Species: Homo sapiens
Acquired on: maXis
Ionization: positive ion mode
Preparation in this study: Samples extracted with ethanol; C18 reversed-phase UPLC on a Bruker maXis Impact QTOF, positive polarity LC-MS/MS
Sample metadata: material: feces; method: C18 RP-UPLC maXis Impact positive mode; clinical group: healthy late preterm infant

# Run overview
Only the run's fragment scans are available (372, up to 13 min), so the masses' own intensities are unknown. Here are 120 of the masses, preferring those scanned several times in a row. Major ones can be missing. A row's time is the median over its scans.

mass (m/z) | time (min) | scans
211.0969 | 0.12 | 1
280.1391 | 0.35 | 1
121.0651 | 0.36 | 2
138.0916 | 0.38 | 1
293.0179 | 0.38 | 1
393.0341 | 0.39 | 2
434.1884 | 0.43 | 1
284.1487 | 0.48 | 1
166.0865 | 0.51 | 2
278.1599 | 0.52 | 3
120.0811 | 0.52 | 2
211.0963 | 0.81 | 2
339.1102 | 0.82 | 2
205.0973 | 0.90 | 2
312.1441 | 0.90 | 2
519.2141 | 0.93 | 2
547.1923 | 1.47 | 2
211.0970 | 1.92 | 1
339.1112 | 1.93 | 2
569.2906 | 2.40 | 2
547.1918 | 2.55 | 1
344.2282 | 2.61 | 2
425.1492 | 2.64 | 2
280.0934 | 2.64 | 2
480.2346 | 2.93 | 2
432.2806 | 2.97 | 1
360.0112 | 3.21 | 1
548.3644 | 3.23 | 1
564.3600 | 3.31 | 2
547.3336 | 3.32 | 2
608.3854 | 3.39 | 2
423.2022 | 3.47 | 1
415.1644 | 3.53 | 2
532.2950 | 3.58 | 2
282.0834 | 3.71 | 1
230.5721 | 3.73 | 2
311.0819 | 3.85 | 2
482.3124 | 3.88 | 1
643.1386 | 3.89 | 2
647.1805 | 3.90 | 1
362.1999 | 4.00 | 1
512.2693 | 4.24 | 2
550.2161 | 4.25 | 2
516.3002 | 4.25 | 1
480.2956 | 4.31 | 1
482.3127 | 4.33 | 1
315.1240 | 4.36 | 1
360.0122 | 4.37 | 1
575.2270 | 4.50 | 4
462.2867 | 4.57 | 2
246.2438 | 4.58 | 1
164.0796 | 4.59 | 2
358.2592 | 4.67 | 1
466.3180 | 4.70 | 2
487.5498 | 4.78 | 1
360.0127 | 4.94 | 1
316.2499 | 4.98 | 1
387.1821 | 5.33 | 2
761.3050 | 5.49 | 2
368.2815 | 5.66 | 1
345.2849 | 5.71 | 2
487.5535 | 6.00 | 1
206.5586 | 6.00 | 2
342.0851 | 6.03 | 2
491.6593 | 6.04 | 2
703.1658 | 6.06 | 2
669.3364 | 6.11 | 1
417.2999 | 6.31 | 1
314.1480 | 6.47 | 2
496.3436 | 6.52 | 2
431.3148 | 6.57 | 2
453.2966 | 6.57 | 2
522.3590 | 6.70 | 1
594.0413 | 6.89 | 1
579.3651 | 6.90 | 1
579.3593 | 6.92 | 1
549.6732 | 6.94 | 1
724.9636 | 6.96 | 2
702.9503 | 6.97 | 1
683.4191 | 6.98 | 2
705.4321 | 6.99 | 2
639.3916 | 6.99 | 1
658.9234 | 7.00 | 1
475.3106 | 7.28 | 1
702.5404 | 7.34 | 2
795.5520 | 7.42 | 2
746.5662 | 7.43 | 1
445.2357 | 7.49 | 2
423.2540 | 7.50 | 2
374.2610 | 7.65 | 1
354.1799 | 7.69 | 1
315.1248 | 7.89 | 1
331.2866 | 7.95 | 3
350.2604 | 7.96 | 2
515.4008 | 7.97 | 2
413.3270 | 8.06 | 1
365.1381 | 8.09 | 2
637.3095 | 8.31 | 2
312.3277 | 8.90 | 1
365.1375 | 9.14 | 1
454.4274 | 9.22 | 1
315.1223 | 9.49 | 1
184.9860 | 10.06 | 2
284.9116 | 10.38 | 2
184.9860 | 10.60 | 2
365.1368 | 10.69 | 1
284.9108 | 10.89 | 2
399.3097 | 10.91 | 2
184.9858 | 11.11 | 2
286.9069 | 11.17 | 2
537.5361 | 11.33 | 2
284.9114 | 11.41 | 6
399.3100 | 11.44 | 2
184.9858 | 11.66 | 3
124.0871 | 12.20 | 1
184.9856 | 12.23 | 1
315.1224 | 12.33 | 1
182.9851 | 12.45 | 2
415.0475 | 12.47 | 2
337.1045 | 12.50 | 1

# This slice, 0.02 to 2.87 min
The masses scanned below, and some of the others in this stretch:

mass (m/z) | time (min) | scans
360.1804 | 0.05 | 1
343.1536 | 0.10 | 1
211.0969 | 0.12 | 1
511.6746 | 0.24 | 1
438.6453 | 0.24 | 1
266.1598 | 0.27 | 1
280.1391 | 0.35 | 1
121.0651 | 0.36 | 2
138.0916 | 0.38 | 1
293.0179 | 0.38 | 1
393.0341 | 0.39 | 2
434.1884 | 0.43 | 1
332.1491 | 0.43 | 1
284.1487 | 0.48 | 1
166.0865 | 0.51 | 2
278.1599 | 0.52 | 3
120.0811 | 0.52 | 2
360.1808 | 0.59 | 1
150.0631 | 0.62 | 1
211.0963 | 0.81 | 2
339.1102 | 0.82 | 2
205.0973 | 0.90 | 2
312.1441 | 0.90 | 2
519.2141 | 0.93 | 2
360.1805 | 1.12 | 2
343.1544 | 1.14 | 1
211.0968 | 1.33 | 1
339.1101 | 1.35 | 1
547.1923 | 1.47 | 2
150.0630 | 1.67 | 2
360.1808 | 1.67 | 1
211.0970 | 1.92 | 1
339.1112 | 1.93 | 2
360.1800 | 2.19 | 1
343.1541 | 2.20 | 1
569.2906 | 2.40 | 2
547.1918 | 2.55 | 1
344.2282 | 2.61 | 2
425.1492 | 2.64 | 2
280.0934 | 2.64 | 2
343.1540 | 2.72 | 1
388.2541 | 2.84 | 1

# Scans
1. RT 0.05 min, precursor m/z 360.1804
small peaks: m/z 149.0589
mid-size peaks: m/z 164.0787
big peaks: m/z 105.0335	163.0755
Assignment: [M+NH4]+ of C20H22O5; best candidate, uncertain: Di(propylene glycol) dibenzoate, CC(COCC(C)OC(=O)c1ccccc1)OC(=O)c1ccccc1. Likely class: Benzene and substituted derivatives.
Chance of each structure for C20H22O5 [M+NH4]+: Di(propylene glycol) dibenzoate, CC(COCC(C)OC(=O)c1ccccc1)OC(=O)c1ccccc1 0.63; 2-(2-benzoyloxypropoxy)propyl benzoate, CC(COC(=O)c1ccccc1)OCC(C)OC(=O)c1ccccc1 0.14; 2-(1-benzoyloxypropan-2-yloxy)propyl benzoate, CC(COC(=O)c1ccccc1)OC(C)COC(=O)c1ccccc1 0.06; 3-(3-benzoyloxypropoxy)propyl benzoate, O=C(OCCCOCCCOC(=O)c1ccccc1)c1ccccc1 0.04; other 0.13
Peak assignments: 163.0755 = C10H11O2+; 105.0335 = C7H5O+

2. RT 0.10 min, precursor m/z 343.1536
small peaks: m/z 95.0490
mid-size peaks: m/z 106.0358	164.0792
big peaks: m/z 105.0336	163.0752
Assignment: [M+H]+ of C20H22O5; best candidate, uncertain: Di(propylene glycol) dibenzoate, CC(COCC(C)OC(=O)c1ccccc1)OC(=O)c1ccccc1. Likely class: Benzene and substituted derivatives.
Chance of each structure for C20H22O5 [M+H]+: Di(propylene glycol) dibenzoate, CC(COCC(C)OC(=O)c1ccccc1)OC(=O)c1ccccc1 0.61; 2-(2-benzoyloxypropoxy)propyl benzoate, CC(COC(=O)c1ccccc1)OCC(C)OC(=O)c1ccccc1 0.11; 3-(3-benzoyloxypropoxy)propyl benzoate, O=C(OCCCOCCCOC(=O)c1ccccc1)c1ccccc1 0.10; 2-(1-benzoyloxypropan-2-yloxy)propyl benzoate, CC(COC(=O)c1ccccc1)OC(C)COC(=O)c1ccccc1 0.09; other 0.09
Peak assignments: 163.0752 = C10H11O2+; 105.0336 = C7H5O+

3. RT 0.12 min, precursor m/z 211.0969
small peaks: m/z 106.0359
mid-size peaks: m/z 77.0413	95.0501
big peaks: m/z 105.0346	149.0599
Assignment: [M+H]+ of C11H14O4; best candidate, uncertain: 2-(2-Hydroxyethoxy)ethyl benzoate, O=C(OCCOCCO)c1ccccc1. Likely class: Benzene and substituted derivatives.
Chance of each structure for C11H14O4 [M+H]+: 2-(2-Hydroxyethoxy)ethyl benzoate, O=C(OCCOCCO)c1ccccc1 0.55; other 0.45
Peak assignments: 149.0599 = C9H9O2+; 105.0346 = C7H5O+; 95.0501 = C6H7O+

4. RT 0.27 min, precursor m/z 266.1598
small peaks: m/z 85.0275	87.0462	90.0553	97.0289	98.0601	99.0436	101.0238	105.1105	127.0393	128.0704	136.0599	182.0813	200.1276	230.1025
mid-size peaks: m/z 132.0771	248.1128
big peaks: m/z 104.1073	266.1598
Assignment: C11H24NO6+; most likely C11H24NO6 as [M]+. No structure assigned. A better scan would help confirm this.
Chance of each structure: C[N+](C)(C)CCOC1OC(CO)C(O)C(O)C1O as [M]+ 0.27; 5-aminopentyl beta-mannopyranoside, NCCCCCOC1OC(CO)C(O)C(O)C1O as [M+H]+ 0.04; other 0.69
Peak assignments: 266.1598 = C11H24NO6+ (precursor); 200.1276 = C10H18NO3+; 182.0813 = C9H12NO3+; 128.0704 = C6H10NO2+; 127.0393 = C6H7O3+; 104.1073 = C5H14NO+; 99.0436 = C5H7O2+; 98.0601 = C5H8NO+; 97.0289 = C5H5O2+

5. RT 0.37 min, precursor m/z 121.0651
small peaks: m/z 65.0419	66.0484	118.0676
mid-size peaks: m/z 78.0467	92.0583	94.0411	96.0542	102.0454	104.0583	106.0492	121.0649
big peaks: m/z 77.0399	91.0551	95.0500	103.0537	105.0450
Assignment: Ion formula C8H9O+; adduct and structure open.
Peak assignments: 121.0649 = C8H9O+ (precursor); 103.0537 = C8H7+; 95.0500 = C6H7O+; 91.0551 = C7H7+; 77.0399 = C6H5+

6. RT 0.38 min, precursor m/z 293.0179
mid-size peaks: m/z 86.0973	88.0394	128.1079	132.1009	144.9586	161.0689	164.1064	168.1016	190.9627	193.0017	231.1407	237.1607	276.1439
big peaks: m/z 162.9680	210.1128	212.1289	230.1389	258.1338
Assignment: Small ions: 88.0394 C3H6NO2+, 86.0973 C5H12N+.

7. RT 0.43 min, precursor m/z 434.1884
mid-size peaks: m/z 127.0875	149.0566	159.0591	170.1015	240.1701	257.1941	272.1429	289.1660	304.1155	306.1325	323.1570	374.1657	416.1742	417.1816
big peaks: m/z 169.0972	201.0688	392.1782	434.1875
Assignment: C17H32N5O4S2+; most likely C17H31N5O4S2 as [M+H]+. No structure assigned. A better scan would help confirm this.
Peak assignments: 434.1875 = C17H32N5O4S2+ (precursor); 392.1782 = C15H30N5O3S2+; 306.1325 = C12H24N3O2S2+; 304.1155 = C12H22N3O2S2+; 272.1429 = C12H22N3O2S+; 240.1701 = C12H22N3O2+; 169.0972 = C8H13N2O2+; 159.0591 = C6H11N2OS+; 149.0566 = C4H9N2O4+; 127.0875 = C6H11N2O+

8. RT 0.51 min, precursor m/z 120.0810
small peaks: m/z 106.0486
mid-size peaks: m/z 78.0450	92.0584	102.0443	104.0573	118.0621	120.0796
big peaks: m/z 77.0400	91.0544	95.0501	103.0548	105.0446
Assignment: Ion formula C8H10N+; adduct and structure open. A better scan would help confirm this.
Peak assignments: 103.0548 = C8H7+; 91.0544 = C7H7+; 77.0400 = C6H5+

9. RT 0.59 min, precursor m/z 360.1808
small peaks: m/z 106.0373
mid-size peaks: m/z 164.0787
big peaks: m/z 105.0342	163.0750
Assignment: [M+NH4]+ of C20H22O5; best candidate, uncertain: Di(propylene glycol) dibenzoate, CC(COCC(C)OC(=O)c1ccccc1)OC(=O)c1ccccc1. Likely class: Benzene and substituted derivatives.
Chance of each structure for C20H22O5 [M+NH4]+: Di(propylene glycol) dibenzoate, CC(COCC(C)OC(=O)c1ccccc1)OC(=O)c1ccccc1 0.63; 2-(2-benzoyloxypropoxy)propyl benzoate, CC(COC(=O)c1ccccc1)OCC(C)OC(=O)c1ccccc1 0.14; 2-(1-benzoyloxypropan-2-yloxy)propyl benzoate, CC(COC(=O)c1ccccc1)OC(C)COC(=O)c1ccccc1 0.06; 3-(3-benzoyloxypropoxy)propyl benzoate, O=C(OCCCOCCCOC(=O)c1ccccc1)c1ccccc1 0.04; other 0.13
Peak assignments: 163.0750 = C10H11O2+; 105.0342 = C7H5O+

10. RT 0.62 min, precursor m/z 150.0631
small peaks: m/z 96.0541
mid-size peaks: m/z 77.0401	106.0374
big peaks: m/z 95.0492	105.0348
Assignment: Ion formula C9H9O2+; adduct and structure open. What was isolated is the M+1 isotope of that ion.

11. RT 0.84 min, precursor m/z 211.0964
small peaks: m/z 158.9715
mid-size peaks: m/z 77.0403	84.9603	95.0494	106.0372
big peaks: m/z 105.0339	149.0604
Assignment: Likely 2-(2-Hydroxyethoxy)ethyl benzoate, O=C(OCCOCCO)c1ccccc1 (C11H14O4, [M+H]+). Likely class: Benzene and substituted derivatives.
Chance of each structure for C11H14O4 [M+H]+: 2-(2-Hydroxyethoxy)ethyl benzoate, O=C(OCCOCCO)c1ccccc1 0.74; other 0.26
Peak assignments: 149.0604 = C9H9O2+; 105.0339 = C7H5O+ benzoyl; 95.0494 = C6H7O+

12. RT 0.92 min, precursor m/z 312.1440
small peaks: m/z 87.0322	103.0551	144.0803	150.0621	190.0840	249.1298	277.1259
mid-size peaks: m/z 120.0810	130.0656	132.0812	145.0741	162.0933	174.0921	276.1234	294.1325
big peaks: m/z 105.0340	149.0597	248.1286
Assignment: C15H22NO6+; most likely C15H21NO6 as [M+H]+. No structure assigned.
Peak assignments: 294.1325 = C15H20NO5+; 276.1234 = C15H18NO4+; 248.1286 = C14H18NO3+; 174.0921 = C11H12NO+; 149.0597 = C9H9O2+; 132.0812 = C9H10N+; 130.0656 = C9H8N+; 120.0810 = C8H10N+; 105.0340 = C7H5O+; 103.0551 = C8H7+

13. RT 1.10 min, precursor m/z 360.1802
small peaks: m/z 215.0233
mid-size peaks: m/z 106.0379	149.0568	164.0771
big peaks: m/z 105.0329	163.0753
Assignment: [M+NH4]+ of C20H22O5; best candidate, uncertain: Di(propylene glycol) dibenzoate, CC(COCC(C)OC(=O)c1ccccc1)OC(=O)c1ccccc1. Likely class: Benzene and substituted derivatives.
Chance of each structure for C20H22O5 [M+NH4]+: Di(propylene glycol) dibenzoate, CC(COCC(C)OC(=O)c1ccccc1)OC(=O)c1ccccc1 0.63; 2-(2-benzoyloxypropoxy)propyl benzoate, CC(COC(=O)c1ccccc1)OCC(C)OC(=O)c1ccccc1 0.14; 2-(1-benzoyloxypropan-2-yloxy)propyl benzoate, CC(COC(=O)c1ccccc1)OC(C)COC(=O)c1ccccc1 0.06; 3-(3-benzoyloxypropoxy)propyl benzoate, O=C(OCCCOCCCOC(=O)c1ccccc1)c1ccccc1 0.04; other 0.13
Peak assignments: 163.0753 = C10H11O2+; 105.0329 = C7H5O+

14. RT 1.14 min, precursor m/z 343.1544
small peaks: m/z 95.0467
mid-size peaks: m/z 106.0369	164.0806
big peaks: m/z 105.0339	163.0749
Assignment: [M+H]+ of C20H22O5; best candidate, uncertain: Di(propylene glycol) dibenzoate, CC(COCC(C)OC(=O)c1ccccc1)OC(=O)c1ccccc1. Likely class: Benzene and substituted derivatives.
Chance of each structure for C20H22O5 [M+H]+: Di(propylene glycol) dibenzoate, CC(COCC(C)OC(=O)c1ccccc1)OC(=O)c1ccccc1 0.61; 2-(2-benzoyloxypropoxy)propyl benzoate, CC(COC(=O)c1ccccc1)OCC(C)OC(=O)c1ccccc1 0.11; 3-(3-benzoyloxypropoxy)propyl benzoate, O=C(OCCCOCCCOC(=O)c1ccccc1)c1ccccc1 0.10; 2-(1-benzoyloxypropan-2-yloxy)propyl benzoate, CC(COC(=O)c1ccccc1)OC(C)COC(=O)c1ccccc1 0.09; other 0.09
Peak assignments: 163.0749 = C10H11O2+; 105.0339 = C7H5O+

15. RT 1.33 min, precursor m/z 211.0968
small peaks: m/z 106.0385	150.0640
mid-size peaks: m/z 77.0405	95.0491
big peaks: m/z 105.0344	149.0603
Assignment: Likely 2-(2-Hydroxyethoxy)ethyl benzoate, O=C(OCCOCCO)c1ccccc1 (C11H14O4, [M+H]+). Likely class: Benzene and substituted derivatives.
Chance of each structure for C11H14O4 [M+H]+: 2-(2-Hydroxyethoxy)ethyl benzoate, O=C(OCCOCCO)c1ccccc1 0.75; other 0.25
Peak assignments: 149.0603 = C9H9O2+; 105.0344 = C7H5O+ benzoyl; 95.0491 = C6H7O+

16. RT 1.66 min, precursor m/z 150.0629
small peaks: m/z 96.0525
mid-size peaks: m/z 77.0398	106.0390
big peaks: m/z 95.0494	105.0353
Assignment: Ion formula probably C9H9O2+. What was isolated is the M+1 isotope of that ion.

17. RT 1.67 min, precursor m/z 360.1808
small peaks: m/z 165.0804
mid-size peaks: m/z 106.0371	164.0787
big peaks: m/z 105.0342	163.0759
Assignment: [M+NH4]+ of C20H22O5; best candidate, uncertain: Di(propylene glycol) dibenzoate, CC(COCC(C)OC(=O)c1ccccc1)OC(=O)c1ccccc1. Likely class: Benzene and substituted derivatives.
Chance of each structure for C20H22O5 [M+NH4]+: Di(propylene glycol) dibenzoate, CC(COCC(C)OC(=O)c1ccccc1)OC(=O)c1ccccc1 0.63; 2-(2-benzoyloxypropoxy)propyl benzoate, CC(COC(=O)c1ccccc1)OCC(C)OC(=O)c1ccccc1 0.14; 2-(1-benzoyloxypropan-2-yloxy)propyl benzoate, CC(COC(=O)c1ccccc1)OC(C)COC(=O)c1ccccc1 0.06; 3-(3-benzoyloxypropoxy)propyl benzoate, O=C(OCCCOCCCOC(=O)c1ccccc1)c1ccccc1 0.04; other 0.13
Peak assignments: 163.0759 = C10H11O2+; 105.0342 = C7H5O+

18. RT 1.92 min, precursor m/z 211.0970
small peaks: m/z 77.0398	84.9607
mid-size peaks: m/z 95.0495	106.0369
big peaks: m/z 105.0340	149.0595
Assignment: Likely 2-(2-Hydroxyethoxy)ethyl benzoate, O=C(OCCOCCO)c1ccccc1 (C11H14O4, [M+H]+). Likely class: Benzene and substituted derivatives.
Chance of each structure for C11H14O4 [M+H]+: 2-(2-Hydroxyethoxy)ethyl benzoate, O=C(OCCOCCO)c1ccccc1 0.74; other 0.26
Peak assignments: 149.0595 = C9H9O2+; 105.0340 = C7H5O+ benzoyl; 95.0495 = C6H7O+; 77.0398 = C6H5+ phenyl

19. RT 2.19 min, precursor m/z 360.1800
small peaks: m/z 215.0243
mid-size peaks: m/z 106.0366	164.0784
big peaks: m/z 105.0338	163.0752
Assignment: [M+NH4]+ of C20H22O5; best candidate, uncertain: Di(propylene glycol) dibenzoate, CC(COCC(C)OC(=O)c1ccccc1)OC(=O)c1ccccc1. Likely class: Benzene and substituted derivatives.
Chance of each structure for C20H22O5 [M+NH4]+: Di(propylene glycol) dibenzoate, CC(COCC(C)OC(=O)c1ccccc1)OC(=O)c1ccccc1 0.63; 2-(2-benzoyloxypropoxy)propyl benzoate, CC(COC(=O)c1ccccc1)OCC(C)OC(=O)c1ccccc1 0.14; 2-(1-benzoyloxypropan-2-yloxy)propyl benzoate, CC(COC(=O)c1ccccc1)OC(C)COC(=O)c1ccccc1 0.06; 3-(3-benzoyloxypropoxy)propyl benzoate, O=C(OCCCOCCCOC(=O)c1ccccc1)c1ccccc1 0.04; other 0.13
Peak assignments: 163.0752 = C10H11O2+; 105.0338 = C7H5O+

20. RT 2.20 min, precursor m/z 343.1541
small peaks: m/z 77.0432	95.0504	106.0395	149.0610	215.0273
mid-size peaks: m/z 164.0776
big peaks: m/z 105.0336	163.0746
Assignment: Ion formula C20H23O5+; adduct and structure open. A better scan would help confirm this.

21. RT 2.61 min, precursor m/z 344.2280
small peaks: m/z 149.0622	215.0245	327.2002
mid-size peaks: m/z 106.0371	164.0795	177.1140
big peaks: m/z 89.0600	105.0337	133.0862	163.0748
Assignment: Likely heptaethylene glycol, OCCOCCOCCOCCOCCOCCOCCO (C14H30O8, [M+NH4]+). Likely class: Organooxygen compounds.
Chance of each structure for C14H30O8 [M+NH4]+: heptaethylene glycol, OCCOCCOCCOCCOCCOCCOCCO 0.89; other 0.11
Peak assignments: 177.1140 = C8H17O4+; 163.0748 = C10H11O2+; 133.0862 = C6H13O3+; 105.0337 = C7H5O+; 89.0600 = C4H9O2+

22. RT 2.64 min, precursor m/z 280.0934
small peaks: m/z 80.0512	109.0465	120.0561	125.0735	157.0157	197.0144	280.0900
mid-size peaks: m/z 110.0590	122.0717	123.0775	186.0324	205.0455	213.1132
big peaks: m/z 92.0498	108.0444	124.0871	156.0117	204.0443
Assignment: Small ions: 92.0498 C6H6N+. Ranked ion formulas (unconfirmed): C8H20NNaO6P+, score 0.10.

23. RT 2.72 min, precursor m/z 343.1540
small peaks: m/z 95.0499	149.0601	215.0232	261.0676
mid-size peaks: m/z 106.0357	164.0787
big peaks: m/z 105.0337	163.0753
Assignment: [M+H]+ of C20H22O5; best candidate, uncertain: Di(propylene glycol) dibenzoate, CC(COCC(C)OC(=O)c1ccccc1)OC(=O)c1ccccc1. Likely class: Benzene and substituted derivatives.
Chance of each structure for C20H22O5 [M+H]+: Di(propylene glycol) dibenzoate, CC(COCC(C)OC(=O)c1ccccc1)OC(=O)c1ccccc1 0.61; 2-(2-benzoyloxypropoxy)propyl benzoate, CC(COC(=O)c1ccccc1)OCC(C)OC(=O)c1ccccc1 0.11; 3-(3-benzoyloxypropoxy)propyl benzoate, O=C(OCCCOCCCOC(=O)c1ccccc1)c1ccccc1 0.10; 2-(1-benzoyloxypropan-2-yloxy)propyl benzoate, CC(COC(=O)c1ccccc1)OC(C)COC(=O)c1ccccc1 0.09; other 0.09
Peak assignments: 163.0753 = C10H11O2+; 105.0337 = C7H5O+; 95.0499 = C6H7O+

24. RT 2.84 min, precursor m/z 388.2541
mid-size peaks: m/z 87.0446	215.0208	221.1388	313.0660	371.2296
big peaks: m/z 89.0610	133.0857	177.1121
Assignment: Likely Octaethylene glycol, OCCOCCOCCOCCOCCOCCOCCOCCO (C16H34O9, [M+NH4]+). Likely class: Organooxygen compounds.
Chance of each structure for C16H34O9 [M+NH4]+: Octaethylene glycol, OCCOCCOCCOCCOCCOCCOCCOCCO 0.89; other 0.11
Peak assignments: 371.2296 = C16H35O9+; 177.1121 = C8H17O4+; 133.0857 = C6H13O3+; 89.0610 = C4H9O2+; 87.0446 = C4H7O2+

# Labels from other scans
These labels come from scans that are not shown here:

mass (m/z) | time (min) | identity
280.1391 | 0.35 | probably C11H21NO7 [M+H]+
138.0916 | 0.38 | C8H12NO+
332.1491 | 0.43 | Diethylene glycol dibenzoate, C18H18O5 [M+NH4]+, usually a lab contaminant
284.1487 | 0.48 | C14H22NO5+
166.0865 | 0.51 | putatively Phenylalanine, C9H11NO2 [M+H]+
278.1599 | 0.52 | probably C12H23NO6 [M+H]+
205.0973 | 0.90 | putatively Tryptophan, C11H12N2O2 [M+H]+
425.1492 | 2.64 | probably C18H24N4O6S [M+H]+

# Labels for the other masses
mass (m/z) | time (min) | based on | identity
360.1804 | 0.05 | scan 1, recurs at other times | tentatively Di(propylene glycol) dibenzoate, C20H22O5 [M+NH4]+, usually a lab contaminant (perhaps background, or a peak's tail)
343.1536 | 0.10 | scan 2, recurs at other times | tentatively Di(propylene glycol) dibenzoate, C20H22O5 [M+H]+, usually a lab contaminant (perhaps background, or a peak's tail)
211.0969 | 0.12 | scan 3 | tentatively 2-(2-Hydroxyethoxy)ethyl benzoate, C11H14O4 [M+H]+, usually a lab contaminant
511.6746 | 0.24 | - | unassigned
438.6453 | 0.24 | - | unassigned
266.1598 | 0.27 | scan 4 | probably C11H24NO6 [M]+
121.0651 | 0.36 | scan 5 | C8H9O+
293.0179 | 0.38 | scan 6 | unassigned
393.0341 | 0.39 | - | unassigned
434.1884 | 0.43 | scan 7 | probably C17H31N5O4S2 [M+H]+
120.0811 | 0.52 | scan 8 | probably C8H10N+
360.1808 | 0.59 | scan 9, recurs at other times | tentatively Di(propylene glycol) dibenzoate, C20H22O5 [M+NH4]+, usually a lab contaminant (perhaps background, or a peak's tail)
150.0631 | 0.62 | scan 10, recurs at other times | perhaps an isotope peak of C9H9O2+ (perhaps background, or a peak's tail)
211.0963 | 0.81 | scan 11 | likely 2-(2-Hydroxyethoxy)ethyl benzoate, C11H14O4 [M+H]+, usually a lab contaminant
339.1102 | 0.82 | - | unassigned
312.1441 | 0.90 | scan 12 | probably C15H21NO6 [M+H]+
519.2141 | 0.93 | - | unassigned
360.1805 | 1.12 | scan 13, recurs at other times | tentatively Di(propylene glycol) dibenzoate, C20H22O5 [M+NH4]+, usually a lab contaminant (perhaps background, or a peak's tail)
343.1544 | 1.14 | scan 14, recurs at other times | tentatively Di(propylene glycol) dibenzoate, C20H22O5 [M+H]+, usually a lab contaminant (perhaps background, or a peak's tail)
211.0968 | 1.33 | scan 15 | likely 2-(2-Hydroxyethoxy)ethyl benzoate, C11H14O4 [M+H]+, usually a lab contaminant
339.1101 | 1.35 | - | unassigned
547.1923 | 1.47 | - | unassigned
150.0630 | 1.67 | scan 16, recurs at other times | perhaps an isotope peak of C9H9O2+ (perhaps background, or a peak's tail)
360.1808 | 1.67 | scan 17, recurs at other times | tentatively Di(propylene glycol) dibenzoate, C20H22O5 [M+NH4]+, usually a lab contaminant (perhaps background, or a peak's tail)
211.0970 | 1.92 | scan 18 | likely 2-(2-Hydroxyethoxy)ethyl benzoate, C11H14O4 [M+H]+, usually a lab contaminant
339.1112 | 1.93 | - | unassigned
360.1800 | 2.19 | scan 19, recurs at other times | tentatively Di(propylene glycol) dibenzoate, C20H22O5 [M+NH4]+, usually a lab contaminant (perhaps background, or a peak's tail)
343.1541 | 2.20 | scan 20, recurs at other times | probably C20H23O5+ (perhaps background, or a peak's tail)
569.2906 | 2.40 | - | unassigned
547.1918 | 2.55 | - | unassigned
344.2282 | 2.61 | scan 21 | likely heptaethylene glycol, C14H30O8 [M+NH4]+, usually a lab contaminant
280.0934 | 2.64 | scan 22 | unassigned
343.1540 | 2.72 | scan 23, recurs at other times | tentatively Di(propylene glycol) dibenzoate, C20H22O5 [M+H]+, usually a lab contaminant (perhaps background, or a peak's tail)
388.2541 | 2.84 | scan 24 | likely Octaethylene glycol, C16H34O9 [M+NH4]+, usually a lab contaminant